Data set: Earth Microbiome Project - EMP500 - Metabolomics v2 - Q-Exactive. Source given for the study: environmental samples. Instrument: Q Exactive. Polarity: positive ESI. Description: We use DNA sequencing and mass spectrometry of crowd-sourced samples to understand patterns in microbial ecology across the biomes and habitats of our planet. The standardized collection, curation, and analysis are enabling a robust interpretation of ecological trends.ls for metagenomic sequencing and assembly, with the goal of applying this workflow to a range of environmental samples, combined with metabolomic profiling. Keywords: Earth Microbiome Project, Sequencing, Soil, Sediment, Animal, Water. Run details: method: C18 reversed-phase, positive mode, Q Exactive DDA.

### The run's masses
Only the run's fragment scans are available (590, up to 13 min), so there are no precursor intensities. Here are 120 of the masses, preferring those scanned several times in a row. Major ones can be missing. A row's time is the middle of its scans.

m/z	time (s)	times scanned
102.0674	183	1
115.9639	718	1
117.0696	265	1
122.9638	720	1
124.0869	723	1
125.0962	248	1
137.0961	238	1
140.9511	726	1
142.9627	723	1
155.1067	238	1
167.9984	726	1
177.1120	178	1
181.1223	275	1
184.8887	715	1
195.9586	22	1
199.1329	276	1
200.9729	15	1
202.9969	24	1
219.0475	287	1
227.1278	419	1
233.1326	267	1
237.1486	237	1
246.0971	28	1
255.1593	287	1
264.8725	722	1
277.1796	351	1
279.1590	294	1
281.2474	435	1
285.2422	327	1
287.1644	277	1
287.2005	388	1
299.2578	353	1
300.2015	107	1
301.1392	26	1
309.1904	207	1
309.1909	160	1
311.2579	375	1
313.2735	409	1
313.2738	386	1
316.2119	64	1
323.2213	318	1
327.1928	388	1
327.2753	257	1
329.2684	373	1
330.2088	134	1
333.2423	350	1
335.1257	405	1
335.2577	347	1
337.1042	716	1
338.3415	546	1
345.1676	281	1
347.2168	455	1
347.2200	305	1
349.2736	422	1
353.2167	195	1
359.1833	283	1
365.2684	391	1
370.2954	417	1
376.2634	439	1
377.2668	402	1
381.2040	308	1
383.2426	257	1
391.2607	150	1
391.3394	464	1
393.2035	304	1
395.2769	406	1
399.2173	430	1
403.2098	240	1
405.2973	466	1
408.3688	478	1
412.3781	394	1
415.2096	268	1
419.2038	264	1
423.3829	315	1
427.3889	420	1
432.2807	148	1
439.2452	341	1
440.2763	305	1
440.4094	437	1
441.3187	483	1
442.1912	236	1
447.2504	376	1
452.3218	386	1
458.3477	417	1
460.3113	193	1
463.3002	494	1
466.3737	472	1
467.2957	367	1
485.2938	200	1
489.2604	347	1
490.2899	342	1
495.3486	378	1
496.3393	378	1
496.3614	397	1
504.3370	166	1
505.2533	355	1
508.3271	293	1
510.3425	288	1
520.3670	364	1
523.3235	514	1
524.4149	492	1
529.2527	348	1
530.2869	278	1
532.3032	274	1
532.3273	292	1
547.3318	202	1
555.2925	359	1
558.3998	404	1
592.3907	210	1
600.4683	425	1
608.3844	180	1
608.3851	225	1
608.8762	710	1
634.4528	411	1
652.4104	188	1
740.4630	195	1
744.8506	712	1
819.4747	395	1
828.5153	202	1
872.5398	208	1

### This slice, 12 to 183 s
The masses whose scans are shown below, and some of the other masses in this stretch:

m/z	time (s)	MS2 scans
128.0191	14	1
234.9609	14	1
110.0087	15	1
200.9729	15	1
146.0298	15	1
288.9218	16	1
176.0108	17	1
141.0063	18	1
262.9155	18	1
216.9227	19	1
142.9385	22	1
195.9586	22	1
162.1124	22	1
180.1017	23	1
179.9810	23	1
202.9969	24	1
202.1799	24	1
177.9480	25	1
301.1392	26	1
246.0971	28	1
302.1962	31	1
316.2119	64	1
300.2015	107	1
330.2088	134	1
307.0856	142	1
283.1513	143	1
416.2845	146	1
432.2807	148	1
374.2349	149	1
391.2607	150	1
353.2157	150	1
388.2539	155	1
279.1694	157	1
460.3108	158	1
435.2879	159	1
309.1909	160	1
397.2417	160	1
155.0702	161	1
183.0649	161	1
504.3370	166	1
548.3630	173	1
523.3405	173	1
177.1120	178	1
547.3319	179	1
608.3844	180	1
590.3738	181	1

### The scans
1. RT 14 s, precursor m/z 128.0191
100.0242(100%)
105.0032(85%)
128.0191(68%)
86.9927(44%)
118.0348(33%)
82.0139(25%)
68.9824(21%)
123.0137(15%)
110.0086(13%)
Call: Likely magnesium adduct ion: MgC3H6NO3+.

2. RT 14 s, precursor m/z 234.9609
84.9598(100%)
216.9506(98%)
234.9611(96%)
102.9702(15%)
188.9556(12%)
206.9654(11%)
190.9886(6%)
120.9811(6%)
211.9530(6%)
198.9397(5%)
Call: Reads as inorganic or metal-containing ion.

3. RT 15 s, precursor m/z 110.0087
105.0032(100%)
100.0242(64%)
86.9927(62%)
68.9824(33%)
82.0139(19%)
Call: Likely magnesium adduct ion: MgC3H4NO2+.

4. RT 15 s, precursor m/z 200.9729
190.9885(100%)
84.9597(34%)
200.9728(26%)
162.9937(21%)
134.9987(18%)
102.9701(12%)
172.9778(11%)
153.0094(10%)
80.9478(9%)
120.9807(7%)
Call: Likely calcium adduct ion: CaC8H3NO3+.

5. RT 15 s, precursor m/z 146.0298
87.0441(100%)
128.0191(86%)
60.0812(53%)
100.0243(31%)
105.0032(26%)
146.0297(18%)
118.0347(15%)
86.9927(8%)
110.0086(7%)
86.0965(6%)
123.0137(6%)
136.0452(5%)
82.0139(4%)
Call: Likely magnesium adduct ion: MgC3H8NO4+.

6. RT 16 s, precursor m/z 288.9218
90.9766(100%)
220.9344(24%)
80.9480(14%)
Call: Reads as inorganic or metal-containing ion.

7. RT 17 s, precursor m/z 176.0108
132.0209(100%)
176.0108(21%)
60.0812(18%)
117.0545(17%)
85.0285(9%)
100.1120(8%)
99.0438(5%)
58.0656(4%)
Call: Tentatively Homarine, C[n+]1ccccc1C(=O)[O-] (C7H7NO2, [M+K]+). Another ion of the same compound would help confirm this.
Peaks: 85.0285 = C4H5O2+; 132.0209 = C6H7KN+; 176.0108 = precursor

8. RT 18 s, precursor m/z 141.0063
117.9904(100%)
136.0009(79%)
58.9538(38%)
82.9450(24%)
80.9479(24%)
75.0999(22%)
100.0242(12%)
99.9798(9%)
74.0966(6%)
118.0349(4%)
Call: Likely magnesium adduct ion: MgC4H6N2Cl+.

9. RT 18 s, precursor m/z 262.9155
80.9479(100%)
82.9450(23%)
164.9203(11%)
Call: Reads as inorganic or metal-containing ion.

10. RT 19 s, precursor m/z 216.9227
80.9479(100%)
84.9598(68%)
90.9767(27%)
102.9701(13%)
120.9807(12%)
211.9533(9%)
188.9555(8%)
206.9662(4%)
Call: Reads as inorganic or metal-containing ion.

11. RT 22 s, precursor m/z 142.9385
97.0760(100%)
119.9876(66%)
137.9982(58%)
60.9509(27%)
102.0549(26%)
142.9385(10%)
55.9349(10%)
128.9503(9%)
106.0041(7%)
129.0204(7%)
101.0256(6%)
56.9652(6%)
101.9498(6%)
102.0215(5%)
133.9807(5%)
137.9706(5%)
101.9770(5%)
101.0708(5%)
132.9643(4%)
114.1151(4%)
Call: Unassigned.

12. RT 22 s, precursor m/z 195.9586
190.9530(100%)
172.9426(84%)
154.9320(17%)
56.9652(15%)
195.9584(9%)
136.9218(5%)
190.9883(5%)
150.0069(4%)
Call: Reads as inorganic or metal-containing ion.

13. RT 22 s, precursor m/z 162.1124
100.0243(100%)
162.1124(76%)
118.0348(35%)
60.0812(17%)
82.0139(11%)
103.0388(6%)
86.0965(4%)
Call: Tentative composition C7H16NO3+. Some main peaks are unassigned, so the spectrum may be mixed.

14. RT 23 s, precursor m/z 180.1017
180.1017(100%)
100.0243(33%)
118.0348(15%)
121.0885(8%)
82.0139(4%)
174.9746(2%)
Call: Composition C10H14NO2+; not identified further. This scan alone may not settle the call.

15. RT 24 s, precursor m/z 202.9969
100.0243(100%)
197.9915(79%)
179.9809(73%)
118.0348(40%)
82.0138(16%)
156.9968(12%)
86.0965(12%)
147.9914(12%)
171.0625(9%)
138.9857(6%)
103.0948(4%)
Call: Likely magnesium adduct ion: MgC4H7N2O4S+.

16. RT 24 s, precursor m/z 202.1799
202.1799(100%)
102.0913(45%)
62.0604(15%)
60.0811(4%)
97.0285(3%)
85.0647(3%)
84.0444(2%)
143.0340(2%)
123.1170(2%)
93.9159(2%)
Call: Likely 4-Hydroxy-1-(2-hydroxyethyl)-2,2,6,6-tetramethylpiperidine, CC1(C)CC(O)CC(C)(C)N1CCO (C11H23NO2, [M+H]+). Likely class: Piperidines.
Candidates for C11H23NO2 [M+H]+, with the chance of each: 0.77 4-Hydroxy-1-(2-hydroxyethyl)-2,2,6,6-tetramethylpiperidine, CC1(C)CC(O)CC(C)(C)N1CCO; 0.04 1-(2-hydroxyethyl)-2,2,5,6-tetramethylpiperidin-4-ol, CC1C(O)CC(C)(C)N(CCO)C1C; 0.04 1-(2-hydroxyethyl)-2,2,5,5-tetramethylpiperidin-4-ol, CC1(C)CN(CCO)C(C)(C)CC1O; 0.15 something else
Peaks: 60.0811 = C3H10N+; 62.0604 = C2H8NO+; 84.0444 = C4H6NO+; 85.0647 = C5H9O+; 102.0913 = C5H12NO+; 123.1170 = C9H15+; 202.1799 = precursor

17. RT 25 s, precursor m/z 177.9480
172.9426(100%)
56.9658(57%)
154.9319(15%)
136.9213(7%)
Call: Reads as inorganic or metal-containing ion.

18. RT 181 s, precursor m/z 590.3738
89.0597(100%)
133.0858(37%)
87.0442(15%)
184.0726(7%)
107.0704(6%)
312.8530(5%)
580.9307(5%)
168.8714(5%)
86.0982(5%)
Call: C26H56NO13+; most likely C26H52O13 as [M+NH4]+. No structure assigned. This scan alone may not settle the call.
Candidates, with the chance of each: 0.17 CC(C)(C)OC(=O)COCCOCCOCCOCCOCCOCCOCCOCCOCCOCCO as [M+NH4]+; 0.07 NCCOCCOCCOCCOCCOCCOCCOCCOCCOCCOCCOCCOCCO as [M+H]+; 0.04 CCOCCOCCOCCOCCOCCOCCOCCOCCOCCOCCOCCC(=O)OC as [M+NH4]+; 0.03 OCCOCCOCCOCCOCCOCCNCCOCCOCCOCCOCCOCCOCCO as [M+H]+; 0.03 C1COCCOCCOCCOCCOCCOCCOCCOCCOCCOCCOCCOCCO1 as [M+NH4]+; 0.66 something else
Peaks: 87.0442 = C4H7O2+; 89.0597 = C4H9O2+; 107.0704 = C4H11O3+; 133.0858 = C6H13O3+

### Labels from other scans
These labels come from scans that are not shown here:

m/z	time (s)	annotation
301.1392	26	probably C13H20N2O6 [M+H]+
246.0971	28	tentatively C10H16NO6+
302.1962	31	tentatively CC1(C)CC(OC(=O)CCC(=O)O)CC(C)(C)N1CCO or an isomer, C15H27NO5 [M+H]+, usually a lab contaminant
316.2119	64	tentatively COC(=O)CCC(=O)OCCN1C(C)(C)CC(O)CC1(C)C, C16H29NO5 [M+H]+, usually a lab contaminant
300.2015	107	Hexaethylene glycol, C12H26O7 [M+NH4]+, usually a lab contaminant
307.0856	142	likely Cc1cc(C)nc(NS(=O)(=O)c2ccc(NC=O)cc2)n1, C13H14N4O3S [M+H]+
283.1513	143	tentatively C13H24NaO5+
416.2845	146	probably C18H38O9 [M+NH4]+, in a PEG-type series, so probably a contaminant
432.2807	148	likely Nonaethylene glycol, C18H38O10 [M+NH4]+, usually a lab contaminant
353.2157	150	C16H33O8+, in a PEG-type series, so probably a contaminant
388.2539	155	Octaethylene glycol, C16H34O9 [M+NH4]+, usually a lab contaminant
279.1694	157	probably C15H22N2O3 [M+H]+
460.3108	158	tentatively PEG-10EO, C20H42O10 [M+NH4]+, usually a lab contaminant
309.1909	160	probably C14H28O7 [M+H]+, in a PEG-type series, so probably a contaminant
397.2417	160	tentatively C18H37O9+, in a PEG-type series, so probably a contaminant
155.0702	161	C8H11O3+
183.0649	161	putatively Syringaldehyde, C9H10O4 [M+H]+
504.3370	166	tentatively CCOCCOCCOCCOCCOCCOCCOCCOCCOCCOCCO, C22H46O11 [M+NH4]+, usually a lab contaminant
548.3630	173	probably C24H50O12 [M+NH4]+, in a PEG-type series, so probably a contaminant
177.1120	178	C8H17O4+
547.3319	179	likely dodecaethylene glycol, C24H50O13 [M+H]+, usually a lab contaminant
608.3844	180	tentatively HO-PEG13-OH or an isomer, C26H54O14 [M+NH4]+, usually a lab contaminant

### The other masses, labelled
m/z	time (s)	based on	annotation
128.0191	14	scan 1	probably a magnesium adduct ion
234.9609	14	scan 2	probably an inorganic or metal-containing ion
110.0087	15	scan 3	probably a magnesium adduct ion
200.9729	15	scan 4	probably a calcium adduct ion
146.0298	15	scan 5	probably a magnesium adduct ion
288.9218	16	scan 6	probably an inorganic or metal-containing ion
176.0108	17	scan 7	tentatively Homarine, C7H7NO2 [M+K]+
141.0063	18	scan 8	probably a magnesium adduct ion
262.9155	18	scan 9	probably an inorganic or metal-containing ion
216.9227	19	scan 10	probably an inorganic or metal-containing ion
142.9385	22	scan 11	unknown
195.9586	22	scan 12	probably an inorganic or metal-containing ion
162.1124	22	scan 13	tentatively C7H16NO3+ (the spectrum may be mixed)
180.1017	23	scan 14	probably C10H14NO2+
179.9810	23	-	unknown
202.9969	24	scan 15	probably a magnesium adduct ion
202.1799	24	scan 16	likely 4-Hydroxy-1-(2-hydroxyethyl)-2,2,6,6-tetramethylpiperidine, C11H23NO2 [M+H]+, usually a lab contaminant
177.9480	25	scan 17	probably an inorganic or metal-containing ion
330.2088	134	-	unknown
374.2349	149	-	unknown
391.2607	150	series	probably a PEG-type polymer or detergent, in a series with steps of C2H4O
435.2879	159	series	probably a PEG-type polymer or detergent, in a series with steps of C2H4O
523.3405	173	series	probably a PEG-type polymer or detergent, in a series with steps of C2H4O
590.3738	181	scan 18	probably C26H52O13 [M+NH4]+